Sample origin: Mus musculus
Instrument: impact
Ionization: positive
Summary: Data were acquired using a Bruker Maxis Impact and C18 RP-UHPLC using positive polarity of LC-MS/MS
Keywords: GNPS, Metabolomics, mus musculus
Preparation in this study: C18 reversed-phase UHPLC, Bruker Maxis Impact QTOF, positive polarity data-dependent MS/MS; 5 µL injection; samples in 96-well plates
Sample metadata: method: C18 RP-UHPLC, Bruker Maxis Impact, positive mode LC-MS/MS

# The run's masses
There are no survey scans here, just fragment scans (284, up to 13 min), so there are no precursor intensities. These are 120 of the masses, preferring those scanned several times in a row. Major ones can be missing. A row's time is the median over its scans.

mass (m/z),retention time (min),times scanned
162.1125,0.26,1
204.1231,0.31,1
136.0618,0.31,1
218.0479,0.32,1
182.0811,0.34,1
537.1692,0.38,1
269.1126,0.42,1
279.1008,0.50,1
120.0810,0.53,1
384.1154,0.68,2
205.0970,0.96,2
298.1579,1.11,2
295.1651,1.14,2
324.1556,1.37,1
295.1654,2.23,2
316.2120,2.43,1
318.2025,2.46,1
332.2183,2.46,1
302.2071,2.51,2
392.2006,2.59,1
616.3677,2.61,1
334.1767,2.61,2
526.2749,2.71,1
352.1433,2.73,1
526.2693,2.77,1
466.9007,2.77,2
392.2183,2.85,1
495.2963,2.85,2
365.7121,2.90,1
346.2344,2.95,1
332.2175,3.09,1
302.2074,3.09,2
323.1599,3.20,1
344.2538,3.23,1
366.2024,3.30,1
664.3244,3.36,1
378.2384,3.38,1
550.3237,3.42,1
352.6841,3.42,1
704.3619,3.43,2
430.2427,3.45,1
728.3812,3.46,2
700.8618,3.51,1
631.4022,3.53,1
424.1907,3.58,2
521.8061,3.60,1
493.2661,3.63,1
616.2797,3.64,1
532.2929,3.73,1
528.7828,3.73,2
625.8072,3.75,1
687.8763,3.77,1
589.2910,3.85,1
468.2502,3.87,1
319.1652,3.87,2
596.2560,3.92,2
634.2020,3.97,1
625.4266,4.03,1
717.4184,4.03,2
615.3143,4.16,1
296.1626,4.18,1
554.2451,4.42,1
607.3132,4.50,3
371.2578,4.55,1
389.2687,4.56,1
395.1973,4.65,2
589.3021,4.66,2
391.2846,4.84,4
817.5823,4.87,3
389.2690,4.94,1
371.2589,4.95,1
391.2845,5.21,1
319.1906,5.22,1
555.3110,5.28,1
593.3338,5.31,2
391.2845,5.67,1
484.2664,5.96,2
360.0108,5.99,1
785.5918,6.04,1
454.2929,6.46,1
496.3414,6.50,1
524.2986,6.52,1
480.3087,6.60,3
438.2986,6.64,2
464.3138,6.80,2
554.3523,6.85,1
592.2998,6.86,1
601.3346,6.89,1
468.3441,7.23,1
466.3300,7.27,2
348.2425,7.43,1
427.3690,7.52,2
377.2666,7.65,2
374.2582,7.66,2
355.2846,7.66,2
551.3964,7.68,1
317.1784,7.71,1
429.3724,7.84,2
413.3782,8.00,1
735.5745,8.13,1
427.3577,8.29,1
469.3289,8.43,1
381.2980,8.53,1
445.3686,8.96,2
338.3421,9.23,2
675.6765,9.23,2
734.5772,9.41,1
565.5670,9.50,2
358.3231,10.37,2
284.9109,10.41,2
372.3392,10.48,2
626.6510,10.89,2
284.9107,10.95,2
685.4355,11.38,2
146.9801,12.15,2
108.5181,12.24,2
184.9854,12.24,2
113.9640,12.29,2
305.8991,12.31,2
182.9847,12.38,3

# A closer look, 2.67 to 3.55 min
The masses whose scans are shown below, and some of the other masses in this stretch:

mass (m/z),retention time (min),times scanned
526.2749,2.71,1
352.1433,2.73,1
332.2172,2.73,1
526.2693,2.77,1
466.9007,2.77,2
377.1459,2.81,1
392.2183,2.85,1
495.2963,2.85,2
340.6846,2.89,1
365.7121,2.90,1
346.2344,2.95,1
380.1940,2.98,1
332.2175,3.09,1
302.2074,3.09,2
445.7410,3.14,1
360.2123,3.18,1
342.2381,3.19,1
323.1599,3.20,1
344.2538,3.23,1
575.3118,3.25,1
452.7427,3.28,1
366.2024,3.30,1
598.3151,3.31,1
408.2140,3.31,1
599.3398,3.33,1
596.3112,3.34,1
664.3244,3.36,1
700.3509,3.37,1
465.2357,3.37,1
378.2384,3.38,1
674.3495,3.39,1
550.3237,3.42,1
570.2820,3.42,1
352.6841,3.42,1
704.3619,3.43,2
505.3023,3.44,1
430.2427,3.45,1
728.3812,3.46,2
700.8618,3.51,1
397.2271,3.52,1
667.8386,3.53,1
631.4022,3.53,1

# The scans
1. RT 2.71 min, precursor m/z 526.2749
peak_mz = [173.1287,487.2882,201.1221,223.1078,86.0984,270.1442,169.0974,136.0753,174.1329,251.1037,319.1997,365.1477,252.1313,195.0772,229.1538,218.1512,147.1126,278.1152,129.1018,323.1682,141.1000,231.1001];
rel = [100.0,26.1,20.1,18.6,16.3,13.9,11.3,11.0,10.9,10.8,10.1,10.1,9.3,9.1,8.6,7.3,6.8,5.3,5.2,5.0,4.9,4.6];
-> Fragments with one fitting formula: 173.1287 C8H17N2O2+, 169.0974 C8H13N2O2+, 147.1126 C6H15N2O2+. Formula: undetermined. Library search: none.

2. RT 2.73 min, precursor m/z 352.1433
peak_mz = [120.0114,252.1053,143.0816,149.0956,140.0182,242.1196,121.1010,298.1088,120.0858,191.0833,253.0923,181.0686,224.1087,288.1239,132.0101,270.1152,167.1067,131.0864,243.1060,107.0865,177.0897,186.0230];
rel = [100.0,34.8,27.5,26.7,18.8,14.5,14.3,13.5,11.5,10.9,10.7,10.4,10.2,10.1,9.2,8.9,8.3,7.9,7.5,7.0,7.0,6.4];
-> C14H26NO7S+; most likely C14H25NO7S as [M+H]+. No structure assigned. Confidence 0.77.
Peak formulas, by exact mass:
  m/z 107.0865 C8H11+
  m/z 120.0114 C3H6NO2S+
  m/z 121.1010 C9H13+
  m/z 131.0864 C10H11+
  m/z 140.0182 C2H6NO6+
  m/z 149.0956 C10H13O+
  m/z 167.1067 C10H15O2+
  m/z 181.0686 C10H13OS+
  m/z 243.1060 C12H19O3S+
  m/z 252.1053 C13H18NO2S+
  m/z 270.1152 C13H20NO3S+

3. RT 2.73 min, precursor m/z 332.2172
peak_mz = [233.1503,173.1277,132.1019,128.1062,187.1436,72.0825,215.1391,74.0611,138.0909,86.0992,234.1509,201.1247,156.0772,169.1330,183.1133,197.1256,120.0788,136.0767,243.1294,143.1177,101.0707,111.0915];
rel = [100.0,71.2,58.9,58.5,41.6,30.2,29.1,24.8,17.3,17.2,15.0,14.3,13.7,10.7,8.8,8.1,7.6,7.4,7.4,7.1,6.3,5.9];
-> C15H30N3O5+; most likely C15H29N3O5 as [M+H]+. No structure assigned. Confidence 0.99.
Candidates for C15H29N3O5 [M+H]+, with the chance of each:
  Val-Thr-Ile, CCC(C)C(NC(=O)C(NC(=O)C(N)C(C)C)C(C)O)C(=O)O, p=9%
  Val-Thr-Leu, CC(C)CC(NC(=O)C(NC(=O)C(N)C(C)C)C(C)O)C(=O)O, p=4%
  other, p=87%
Peak formulas, by exact mass:
  m/z 101.0707 C4H9N2O+
  m/z 111.0915 C6H11N2+
  m/z 128.1062 C7H14NO+
  m/z 132.1019 C6H14NO2+
  m/z 136.0767 C8H10NO+
  m/z 138.0909 C8H12NO+
  m/z 143.1177 C7H15N2O+
  m/z 156.0772 C6H10N3O2+
  m/z 169.1330 C9H17N2O+
  m/z 173.1277 C8H17N2O2+
  m/z 183.1133 C9H15N2O2+
  m/z 187.1436 C9H19N2O2+
  m/z 215.1391 C10H19N2O3+
  m/z 233.1503 C10H21N2O4+

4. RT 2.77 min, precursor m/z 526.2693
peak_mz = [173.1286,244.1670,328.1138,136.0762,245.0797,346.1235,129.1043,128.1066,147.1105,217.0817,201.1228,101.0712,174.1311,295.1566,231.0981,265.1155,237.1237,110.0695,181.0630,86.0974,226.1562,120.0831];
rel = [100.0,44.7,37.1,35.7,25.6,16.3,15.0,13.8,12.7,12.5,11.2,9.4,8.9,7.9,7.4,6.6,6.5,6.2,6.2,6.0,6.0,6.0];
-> Fragments with one fitting formula: 173.1286 C8H17N2O2+, 136.0762 C8H10NO+, 101.0712 C4H9N2O+. Possible markers: 136.0762 (tyrosine immonium). Formula: undetermined. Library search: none.

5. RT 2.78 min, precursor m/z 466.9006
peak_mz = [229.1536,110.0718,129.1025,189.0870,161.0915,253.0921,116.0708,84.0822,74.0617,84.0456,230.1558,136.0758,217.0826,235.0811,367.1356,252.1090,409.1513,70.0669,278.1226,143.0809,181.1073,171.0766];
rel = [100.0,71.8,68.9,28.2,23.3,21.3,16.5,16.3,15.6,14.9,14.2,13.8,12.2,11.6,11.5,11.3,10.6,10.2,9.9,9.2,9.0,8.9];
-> Fragments with one fitting formula: 171.0766 C7H11N2O3+, 161.0915 C6H13N2O3+, 143.0809 C6H11N2O2+, 136.0758 C8H10NO+, 129.1025 C6H13N2O+, 116.0708 C5H10NO2+. Formula: undetermined. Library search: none.

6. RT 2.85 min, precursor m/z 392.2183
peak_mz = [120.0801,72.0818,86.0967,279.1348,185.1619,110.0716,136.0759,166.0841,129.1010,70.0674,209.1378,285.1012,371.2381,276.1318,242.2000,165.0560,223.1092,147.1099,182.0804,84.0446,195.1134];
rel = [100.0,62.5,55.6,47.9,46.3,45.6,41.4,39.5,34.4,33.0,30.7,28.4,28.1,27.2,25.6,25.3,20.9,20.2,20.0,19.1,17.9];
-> Tentatively Ile-Pro-Tyr, CCC(C)C(N)C(=O)N1CCCC1C(=O)NC(Cc1ccc(O)cc1)C(=O)O or a related isomer (C20H29N3O5, [M+H]+). A better scan would help confirm this. Confidence 0.52.
Candidates for C20H29N3O5 [M+H]+, with the chance of each:
  Ile-Pro-Tyr, CCC(C)C(N)C(=O)N1CCCC1C(=O)NC(Cc1ccc(O)cc1)C(=O)O, p=10%
  Leu-Pro-Tyr, CC(C)CC(N)C(=O)N1CCCC1C(=O)NC(Cc1ccc(O)cc1)C(=O)O, p=4%
  other, p=86%
Peak formulas, by exact mass:
  m/z 72.0818 C4H10N+
  m/z 84.0446 C4H6NO+
  m/z 86.0967 C5H12N+
  m/z 110.0716 C5H8N3+
  m/z 120.0801 C8H10N+
  m/z 136.0759 C8H10NO+
  m/z 182.0804 C9H12NO3+
  m/z 195.1134 C10H15N2O2+
  m/z 209.1378 C9H21O5+
  m/z 279.1348 C14H19N2O4+

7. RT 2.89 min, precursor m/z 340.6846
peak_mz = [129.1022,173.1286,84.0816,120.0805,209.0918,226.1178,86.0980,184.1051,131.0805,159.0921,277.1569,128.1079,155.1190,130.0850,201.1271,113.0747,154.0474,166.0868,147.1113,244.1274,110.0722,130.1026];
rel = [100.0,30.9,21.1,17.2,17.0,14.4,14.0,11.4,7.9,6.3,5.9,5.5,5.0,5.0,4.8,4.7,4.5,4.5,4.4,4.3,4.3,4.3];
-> Fragments with one fitting formula: 129.1022 C6H13N2O+, 120.0805 C8H10N+. Possible markers: 120.0805 (phenylalanine immonium). Formula: undetermined. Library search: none.

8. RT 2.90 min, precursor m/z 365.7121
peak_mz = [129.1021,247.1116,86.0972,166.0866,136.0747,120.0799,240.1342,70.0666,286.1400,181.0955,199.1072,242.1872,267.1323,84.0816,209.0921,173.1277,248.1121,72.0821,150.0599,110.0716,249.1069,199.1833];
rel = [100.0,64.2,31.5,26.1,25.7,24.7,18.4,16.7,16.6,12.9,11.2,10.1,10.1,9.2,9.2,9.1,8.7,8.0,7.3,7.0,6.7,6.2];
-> Fragments with one fitting formula: 129.1021 C6H13N2O+. Formula: undetermined. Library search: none.

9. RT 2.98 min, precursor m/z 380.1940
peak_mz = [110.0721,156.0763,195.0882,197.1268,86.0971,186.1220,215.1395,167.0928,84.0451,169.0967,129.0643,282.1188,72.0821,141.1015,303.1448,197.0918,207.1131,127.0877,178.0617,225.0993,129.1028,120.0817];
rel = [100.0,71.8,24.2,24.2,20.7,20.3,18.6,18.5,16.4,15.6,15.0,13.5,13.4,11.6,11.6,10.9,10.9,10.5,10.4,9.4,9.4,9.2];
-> Fragments with one fitting formula: 167.0928 C7H11N4O+, 156.0763 C6H10N3O2+, 129.1028 C6H13N2O+, 86.0971 C5H12N+, 84.0451 C4H6NO+. Possible markers: 86.0971 (leucine or isoleucine immonium), 84.0451 (glutamate or glutamine fragment). Formula: undetermined. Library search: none.

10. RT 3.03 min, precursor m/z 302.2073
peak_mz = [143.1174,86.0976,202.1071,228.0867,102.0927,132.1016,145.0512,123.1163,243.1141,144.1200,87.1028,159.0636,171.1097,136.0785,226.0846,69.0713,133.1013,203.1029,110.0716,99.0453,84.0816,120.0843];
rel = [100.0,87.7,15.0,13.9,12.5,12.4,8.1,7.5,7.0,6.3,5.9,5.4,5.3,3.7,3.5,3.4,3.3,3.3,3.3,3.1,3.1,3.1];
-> C14H28N3O4+; most likely C14H27N3O4 as [M+H]+. No structure assigned. A better scan would help confirm this. Confidence 0.92.
Peak formulas, by exact mass:
  m/z 123.1163 C9H15+
  m/z 132.1016 C6H14NO2+
  m/z 143.1174 C7H15N2O+
  m/z 202.1071 C9H16NO4+

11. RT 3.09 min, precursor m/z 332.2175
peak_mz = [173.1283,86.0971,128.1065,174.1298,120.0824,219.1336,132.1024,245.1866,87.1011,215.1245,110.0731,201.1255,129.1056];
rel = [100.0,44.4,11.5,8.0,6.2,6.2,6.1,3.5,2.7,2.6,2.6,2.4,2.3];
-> C15H30N3O5+; most likely C15H29N3O5 as [M+H]+. No structure assigned. Confidence 0.96. Likely class: Carboxylic acids and derivatives.
Candidates for C15H29N3O5 [M+H]+, with the chance of each:
  Ser-Ile-Ile, CCC(C)C(NC(=O)C(NC(=O)C(N)CO)C(C)CC)C(=O)O, p=16%
  Ser-Ile-Leu, CCC(C)C(NC(=O)C(N)CO)C(=O)NC(CC(C)C)C(=O)O, p=10%
  Ser-Leu-Leu, CC(C)CC(NC(=O)C(CC(C)C)NC(=O)C(N)CO)C(=O)O, p=4%
  Ser-Leu-Ile, CCC(C)C(NC(=O)C(CC(C)C)NC(=O)C(N)CO)C(=O)O, p=4%
  other, p=66%
Peak formulas, by exact mass:
  m/z 86.0971 C5H12N+
  m/z 128.1065 C7H14NO+
  m/z 132.1024 C6H14NO2+
  m/z 173.1283 C8H17N2O2+
  m/z 219.1336 C9H19N2O4+

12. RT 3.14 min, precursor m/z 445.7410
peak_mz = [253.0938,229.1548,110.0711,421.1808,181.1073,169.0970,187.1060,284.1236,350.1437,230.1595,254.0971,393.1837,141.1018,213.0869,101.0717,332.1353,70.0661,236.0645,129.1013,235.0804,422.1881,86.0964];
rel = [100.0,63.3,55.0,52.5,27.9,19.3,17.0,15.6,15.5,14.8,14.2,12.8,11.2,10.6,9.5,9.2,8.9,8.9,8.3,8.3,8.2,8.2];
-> Fragments with one fitting formula: 169.0970 C8H13N2O2+, 110.0711 C5H8N3+, 86.0964 C5H12N+. Possible markers: 110.0711 (histidine immonium). Formula: undetermined. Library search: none.

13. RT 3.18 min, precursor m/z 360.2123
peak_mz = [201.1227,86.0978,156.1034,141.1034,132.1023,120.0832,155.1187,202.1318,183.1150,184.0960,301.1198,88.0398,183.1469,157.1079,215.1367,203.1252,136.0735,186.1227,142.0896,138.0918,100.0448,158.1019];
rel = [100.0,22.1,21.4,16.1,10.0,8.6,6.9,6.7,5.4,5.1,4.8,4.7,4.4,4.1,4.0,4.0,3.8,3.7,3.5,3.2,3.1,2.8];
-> C16H30N3O6+; most likely C16H29N3O6 as [M+H]+. No structure assigned. A better scan would help confirm this. Confidence 0.90.
Peak formulas, by exact mass:
  m/z 88.0398 C3H6NO2+
  m/z 132.1023 C6H14NO2+
  m/z 155.1187 C8H15N2O+
  m/z 184.0960 C9H14NO3+
  m/z 201.1227 C9H17N2O3+

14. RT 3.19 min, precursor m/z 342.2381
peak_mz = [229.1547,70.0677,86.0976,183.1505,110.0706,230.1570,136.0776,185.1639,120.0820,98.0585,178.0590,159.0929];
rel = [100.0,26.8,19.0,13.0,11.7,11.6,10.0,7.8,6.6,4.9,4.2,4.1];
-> C17H32N3O4+; most likely C17H31N3O4 as [M+H]+. No structure assigned. A better scan would help confirm this. Confidence 0.76.
Candidates for C17H31N3O4 [M+H]+, with the chance of each:
  diprotin A, CCC(C)C(N)C(=O)N1CCCC1C(=O)NC(C(=O)O)C(C)CC, p=20%
  Leu-Pro-Ile, CCC(C)C(NC(=O)C1CCCN1C(=O)C(N)CC(C)C)C(=O)O, p=7%
  Ile-Pro-Leu, CCC(C)C(N)C(=O)N1CCCC1C(=O)NC(CC(C)C)C(=O)O, p=5%
  CCC(C)C(N)C(=O)N1CCCC1C(=O)NC(C(=O)O)C(C)(C)C, p=5%
  other, p=63%
Peak formulas, by exact mass:
  m/z 110.0706 C5H8N3+
  m/z 185.1639 C10H21N2O+
  m/z 229.1547 C11H21N2O3+

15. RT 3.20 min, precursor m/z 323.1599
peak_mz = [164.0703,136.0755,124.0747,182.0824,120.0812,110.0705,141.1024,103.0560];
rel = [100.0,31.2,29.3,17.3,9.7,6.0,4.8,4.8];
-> Best ion formula, uncertain: C16H23N2O5+. Confidence 0.51.
Peak formulas, by exact mass:
  m/z 120.0812 C8H10N+
  m/z 136.0755 C8H10NO+
  m/z 141.1024 C7H13N2O+
  m/z 164.0703 C9H10NO2+

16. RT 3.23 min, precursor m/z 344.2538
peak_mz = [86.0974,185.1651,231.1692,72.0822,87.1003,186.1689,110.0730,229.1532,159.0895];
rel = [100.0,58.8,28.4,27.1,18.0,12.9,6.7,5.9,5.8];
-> C17H34N3O4+; most likely C17H33N3O4 as [M+H]+. No structure assigned. A better scan would help confirm this. Confidence 0.71.
Candidates for C17H33N3O4 [M+H]+, with the chance of each:
  Leu-Val-Ile, CCC(C)C(NC(=O)C(NC(=O)C(N)CC(C)C)C(C)C)C(=O)O, p=10%
  Ile-Val-Leu, CCC(C)C(N)C(=O)NC(C(=O)NC(CC(C)C)C(=O)O)C(C)C, p=5%
  Ile-Ile-Val, CCC(C)C(N)C(=O)NC(C(=O)NC(C(=O)O)C(C)C)C(C)CC, p=4%
  CCCC(N)C(=O)NC(C(=O)NC(C(=O)O)C(C)CC)C(C)CC (in silico), p=3%
  other, p=78%
Peak formulas, by exact mass:
  m/z 86.0974 C5H12N+
  m/z 185.1651 C10H21N2O+

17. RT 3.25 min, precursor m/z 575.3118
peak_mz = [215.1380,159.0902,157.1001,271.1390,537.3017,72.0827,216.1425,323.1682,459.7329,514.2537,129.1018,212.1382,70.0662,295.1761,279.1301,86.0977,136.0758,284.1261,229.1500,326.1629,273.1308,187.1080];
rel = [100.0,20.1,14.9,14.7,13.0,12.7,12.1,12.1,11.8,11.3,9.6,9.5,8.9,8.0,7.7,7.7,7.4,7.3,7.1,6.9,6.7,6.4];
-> Fragments with one fitting formula: 136.0758 C8H10NO+. Formula: undetermined. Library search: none.

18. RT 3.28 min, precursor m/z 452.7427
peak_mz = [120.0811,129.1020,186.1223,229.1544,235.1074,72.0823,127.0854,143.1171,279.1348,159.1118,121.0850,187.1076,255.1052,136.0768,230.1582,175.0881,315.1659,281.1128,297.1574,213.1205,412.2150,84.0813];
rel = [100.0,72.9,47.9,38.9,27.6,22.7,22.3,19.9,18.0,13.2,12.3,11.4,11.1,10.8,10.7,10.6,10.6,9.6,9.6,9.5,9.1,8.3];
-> Fragments with one fitting formula: 129.1020 C6H13N2O+, 120.0811 C8H10N+, 84.0813 C5H10N+. Possible markers: 120.0811 (phenylalanine immonium). Formula: undetermined. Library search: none.

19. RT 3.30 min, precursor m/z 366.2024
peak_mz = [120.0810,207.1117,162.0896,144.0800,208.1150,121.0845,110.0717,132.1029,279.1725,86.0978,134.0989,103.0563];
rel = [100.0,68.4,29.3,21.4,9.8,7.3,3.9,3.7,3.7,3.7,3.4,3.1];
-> C18H28N3O5+; most likely C18H27N3O5 as [M+H]+. No structure assigned. A better scan would help confirm this. Confidence 0.93.
Candidates for C18H27N3O5 [M+H]+, with the chance of each:
  Leu-Ser-Phe, CC(C)CC(N)C(=O)NC(CO)C(=O)NC(Cc1ccccc1)C(=O)O, p=19%
  Ile-Ser-Phe, CCC(C)C(N)C(=O)NC(CO)C(=O)NC(Cc1ccccc1)C(=O)O, p=8%
  other, p=73%
Peak formulas, by exact mass:
  m/z 120.0810 C8H10N+
  m/z 144.0800 C10H10N+

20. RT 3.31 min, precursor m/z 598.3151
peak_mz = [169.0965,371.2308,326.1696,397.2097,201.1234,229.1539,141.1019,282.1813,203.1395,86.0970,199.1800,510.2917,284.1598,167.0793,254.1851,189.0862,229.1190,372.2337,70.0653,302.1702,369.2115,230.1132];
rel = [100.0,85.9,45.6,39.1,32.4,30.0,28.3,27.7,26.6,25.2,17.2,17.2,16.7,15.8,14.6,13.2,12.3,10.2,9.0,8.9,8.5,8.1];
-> Fragments with one fitting formula: 86.0970 C5H12N+, 70.0653 C4H8N+. Possible markers: 86.0970 (leucine or isoleucine immonium). Formula: undetermined. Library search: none.

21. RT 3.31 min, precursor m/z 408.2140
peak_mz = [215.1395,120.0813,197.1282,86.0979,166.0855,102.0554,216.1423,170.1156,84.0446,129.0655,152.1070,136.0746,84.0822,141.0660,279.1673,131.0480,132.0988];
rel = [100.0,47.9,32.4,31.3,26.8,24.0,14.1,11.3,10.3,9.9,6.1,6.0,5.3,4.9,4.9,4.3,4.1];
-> Tentatively Glu-Ile-Phe, CCC(C)C(NC(=O)C(N)CCC(=O)O)C(=O)NC(Cc1ccccc1)C(=O)O or a related isomer (C20H29N3O6, [M+H]+). Confidence 0.53.
Peak formulas, by exact mass:
  m/z 84.0446 C4H6NO+
  m/z 102.0554 C4H8NO2+
  m/z 120.0813 C8H10N+
  m/z 129.0655 C5H9N2O2+
  m/z 141.0660 C6H9N2O2+
  m/z 152.1070 C9H14NO+
  m/z 166.0855 C9H12NO2+
  m/z 197.1282 C10H17N2O2+
  m/z 215.1395 C10H19N2O3+

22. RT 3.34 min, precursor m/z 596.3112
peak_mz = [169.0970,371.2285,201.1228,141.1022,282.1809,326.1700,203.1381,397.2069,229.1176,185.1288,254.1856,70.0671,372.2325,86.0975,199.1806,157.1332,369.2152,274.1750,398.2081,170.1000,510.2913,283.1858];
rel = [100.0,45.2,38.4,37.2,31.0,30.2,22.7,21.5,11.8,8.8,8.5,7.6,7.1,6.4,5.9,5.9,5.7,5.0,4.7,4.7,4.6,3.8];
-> Fragments with one fitting formula: 169.0970 C8H13N2O2+, 141.1022 C7H13N2O+. Formula: undetermined. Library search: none.

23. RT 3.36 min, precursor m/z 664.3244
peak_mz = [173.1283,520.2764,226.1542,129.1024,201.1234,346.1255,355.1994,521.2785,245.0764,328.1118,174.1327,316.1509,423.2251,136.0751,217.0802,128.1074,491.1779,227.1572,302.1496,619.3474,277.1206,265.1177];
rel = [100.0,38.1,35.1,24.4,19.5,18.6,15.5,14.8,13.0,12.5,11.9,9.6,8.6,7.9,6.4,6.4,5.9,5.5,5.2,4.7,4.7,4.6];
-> Fragments with one fitting formula: 129.1024 C6H13N2O+, 128.1074 C7H14NO+. Formula: undetermined. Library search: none.

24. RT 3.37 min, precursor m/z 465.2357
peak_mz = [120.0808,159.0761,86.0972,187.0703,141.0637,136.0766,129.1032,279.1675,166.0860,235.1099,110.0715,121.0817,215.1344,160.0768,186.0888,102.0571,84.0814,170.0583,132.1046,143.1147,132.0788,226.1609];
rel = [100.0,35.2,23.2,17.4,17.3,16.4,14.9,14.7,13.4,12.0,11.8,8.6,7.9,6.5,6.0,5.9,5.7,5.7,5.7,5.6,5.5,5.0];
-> C22H33N4O7+; most likely C22H32N4O7 as [M+H]+. No structure assigned. Confidence 0.90.
Peak formulas, by exact mass:
  m/z 84.0814 C5H10N+
  m/z 86.0972 C5H12N+
  m/z 110.0715 C5H8N3+
  m/z 120.0808 C8H10N+
  m/z 136.0766 C8H10NO+
  m/z 159.0761 C6H11N2O3+
  m/z 166.0860 C9H12NO2+
  m/z 235.1099 C15H13N3+•

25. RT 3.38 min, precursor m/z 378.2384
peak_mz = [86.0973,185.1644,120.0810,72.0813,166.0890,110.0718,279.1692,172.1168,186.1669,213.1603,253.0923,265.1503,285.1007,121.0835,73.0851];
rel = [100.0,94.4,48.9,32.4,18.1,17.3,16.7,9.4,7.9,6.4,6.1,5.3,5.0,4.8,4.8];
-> C20H32N3O4+; most likely C20H31N3O4 as [M+H]+. No structure assigned. Confidence 0.99.
Candidates for C20H31N3O4 [M+H]+, with the chance of each:
  Val-Leu-Phe, CC(C)CC(NC(=O)C(N)C(C)C)C(=O)NC(Cc1ccccc1)C(=O)O, p=19%
  Val-Ile-Phe, CCC(C)C(NC(=O)C(N)C(C)C)C(=O)NC(Cc1ccccc1)C(=O)O, p=8%
  other, p=73%
Peak formulas, by exact mass:
  m/z 72.0813 C4H10N+
  m/z 86.0973 C5H12N+
  m/z 110.0718 C5H8N3+
  m/z 120.0810 C8H10N+
  m/z 185.1644 C10H21N2O+
  m/z 213.1603 C11H21N2O2+
  m/z 279.1692 C15H23N2O3+

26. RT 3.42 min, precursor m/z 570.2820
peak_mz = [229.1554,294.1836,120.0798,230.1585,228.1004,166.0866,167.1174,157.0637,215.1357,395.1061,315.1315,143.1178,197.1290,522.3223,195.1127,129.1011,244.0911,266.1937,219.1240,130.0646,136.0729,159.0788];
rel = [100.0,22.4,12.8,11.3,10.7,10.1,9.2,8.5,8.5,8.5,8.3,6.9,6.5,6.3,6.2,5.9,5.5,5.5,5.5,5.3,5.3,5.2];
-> Fragments with one fitting formula: 166.0866 C9H12NO2+, 143.1178 C7H15N2O+, 130.0646 C9H8N+. Formula: undetermined. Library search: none.

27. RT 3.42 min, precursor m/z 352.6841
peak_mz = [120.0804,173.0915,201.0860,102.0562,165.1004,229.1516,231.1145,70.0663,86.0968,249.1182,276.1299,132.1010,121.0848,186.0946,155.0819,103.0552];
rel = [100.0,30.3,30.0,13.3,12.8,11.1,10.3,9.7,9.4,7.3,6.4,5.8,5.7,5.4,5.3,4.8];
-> Fragments with one fitting formula: 120.0804 C8H10N+, 86.0968 C5H12N+. Possible markers: 120.0804 (phenylalanine immonium). Formula: undetermined. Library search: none.

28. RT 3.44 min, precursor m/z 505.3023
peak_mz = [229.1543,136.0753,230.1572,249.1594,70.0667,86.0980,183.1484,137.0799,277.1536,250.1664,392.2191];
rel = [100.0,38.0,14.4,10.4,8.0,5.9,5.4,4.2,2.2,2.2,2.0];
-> Tentatively CCC(C)C(NC(=O)C1CCCN1C(=O)C(NC(=O)C(N)Cc1ccc(O)cc1)C(C)CC)C(=O)O or a related isomer (C26H40N4O6, [M+H]+). Confidence 0.53.
Peak formulas, by exact mass:
  m/z 136.0753 C8H10NO+
  m/z 183.1484 C10H19N2O+
  m/z 229.1543 C11H21N2O3+
  m/z 249.1594 C14H21N2O2+

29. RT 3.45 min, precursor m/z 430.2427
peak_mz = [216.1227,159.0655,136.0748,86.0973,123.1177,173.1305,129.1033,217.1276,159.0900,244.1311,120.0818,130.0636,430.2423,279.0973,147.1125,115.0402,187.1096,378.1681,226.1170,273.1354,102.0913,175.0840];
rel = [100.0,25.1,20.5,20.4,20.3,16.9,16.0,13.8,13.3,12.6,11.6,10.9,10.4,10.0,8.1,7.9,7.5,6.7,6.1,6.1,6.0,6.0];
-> [M+H]+ of C21H35NO8, probably COC(=O)CCC(=O)OCCN1C(C)(C)CC(OC(=O)CCC(=O)OC)CC1(C)C. A better scan would help confirm this. Confidence 0.71.
Candidates for C21H35NO8 [M+H]+, with the chance of each:
  COC(=O)CCC(=O)OCCN1C(C)(C)CC(OC(=O)CCC(=O)OC)CC1(C)C, p=71%
  other, p=29%
Peak formulas, by exact mass:
  m/z 86.0973 C5H12N+
  m/z 102.0913 C5H12NO+
  m/z 123.1177 C9H15+
  m/z 136.0748 C8H10NO+
  m/z 159.0655 C7H11O4+ (piece *CCOC(=O)CCC(=O)OC)
  m/z 216.1227 C10H18NO4+
  m/z 430.2423 C21H36NO8+ (precursor)

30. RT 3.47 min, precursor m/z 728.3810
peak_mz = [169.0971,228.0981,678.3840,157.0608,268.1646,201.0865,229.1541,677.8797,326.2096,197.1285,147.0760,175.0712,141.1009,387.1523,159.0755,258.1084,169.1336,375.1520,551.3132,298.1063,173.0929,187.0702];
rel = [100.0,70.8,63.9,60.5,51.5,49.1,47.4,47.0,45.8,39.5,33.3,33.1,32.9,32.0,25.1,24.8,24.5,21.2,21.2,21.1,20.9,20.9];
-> Fragments with one fitting formula: 169.1336 C9H17N2O+, 169.0971 C8H13N2O2+, 157.0608 C6H9N2O3+, 147.0760 C5H11N2O3+. Formula: undetermined. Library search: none.

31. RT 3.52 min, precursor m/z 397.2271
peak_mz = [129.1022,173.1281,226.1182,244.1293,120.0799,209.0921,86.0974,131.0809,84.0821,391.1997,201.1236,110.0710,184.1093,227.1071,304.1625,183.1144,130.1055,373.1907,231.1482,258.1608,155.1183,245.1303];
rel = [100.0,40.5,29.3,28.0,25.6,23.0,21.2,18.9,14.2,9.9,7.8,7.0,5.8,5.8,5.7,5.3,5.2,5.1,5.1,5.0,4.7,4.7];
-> Fragments with one fitting formula: 131.0809 C5H11N2O2+, 129.1022 C6H13N2O+, 110.0710 C5H8N3+. Formula: undetermined. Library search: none.

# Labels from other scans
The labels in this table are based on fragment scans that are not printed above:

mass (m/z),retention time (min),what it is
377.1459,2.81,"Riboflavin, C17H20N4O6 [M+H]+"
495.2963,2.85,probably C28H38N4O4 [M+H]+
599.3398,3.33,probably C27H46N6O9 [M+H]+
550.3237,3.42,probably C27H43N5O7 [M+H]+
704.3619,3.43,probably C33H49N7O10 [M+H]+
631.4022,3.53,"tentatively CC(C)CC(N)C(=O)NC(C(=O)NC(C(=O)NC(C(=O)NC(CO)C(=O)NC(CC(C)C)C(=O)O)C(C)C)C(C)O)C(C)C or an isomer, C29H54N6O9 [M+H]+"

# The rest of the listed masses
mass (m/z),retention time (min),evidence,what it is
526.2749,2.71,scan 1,no label
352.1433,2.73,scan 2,probably C14H25NO7S [M+H]+
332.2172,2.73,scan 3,probably C15H29N3O5 [M+H]+
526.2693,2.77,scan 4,no label
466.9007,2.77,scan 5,no label
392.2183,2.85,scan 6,"tentatively Ile-Pro-Tyr or an isomer, C20H29N3O5 [M+H]+"
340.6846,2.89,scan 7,no label
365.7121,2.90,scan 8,no label
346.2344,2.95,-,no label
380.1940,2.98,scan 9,no label
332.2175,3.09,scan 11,probably C15H29N3O5 [M+H]+
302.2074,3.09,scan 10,probably C14H27N3O4 [M+H]+
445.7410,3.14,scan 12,no label
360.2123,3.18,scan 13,probably C16H29N3O6 [M+H]+
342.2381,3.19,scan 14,probably C17H31N3O4 [M+H]+
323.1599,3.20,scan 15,tentatively C16H23N2O5+
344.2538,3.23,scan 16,probably C17H33N3O4 [M+H]+
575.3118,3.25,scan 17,no label
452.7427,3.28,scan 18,no label
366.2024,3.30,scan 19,probably C18H27N3O5 [M+H]+
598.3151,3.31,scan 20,no label
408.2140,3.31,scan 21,"tentatively Glu-Ile-Phe or an isomer, C20H29N3O6 [M+H]+"
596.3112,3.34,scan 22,no label
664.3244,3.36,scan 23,no label
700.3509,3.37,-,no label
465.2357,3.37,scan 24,probably C22H32N4O7 [M+H]+
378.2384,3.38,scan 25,probably C20H31N3O4 [M+H]+
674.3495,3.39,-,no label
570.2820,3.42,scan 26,no label
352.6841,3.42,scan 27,no label
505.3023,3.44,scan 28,"tentatively CCC(C)C(NC(=O)C1CCCN1C(=O)C(NC(=O)C(N)Cc1ccc(O)cc1)C(C)CC)C(=O)O or an isomer, C26H40N4O6 [M+H]+"
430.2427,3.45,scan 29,"likely COC(=O)CCC(=O)OCCN1C(C)(C)CC(OC(=O)CCC(=O)OC)CC1(C)C, C21H35NO8 [M+H]+, usually a lab contaminant"
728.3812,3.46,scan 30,no label
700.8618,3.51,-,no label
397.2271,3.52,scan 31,no label
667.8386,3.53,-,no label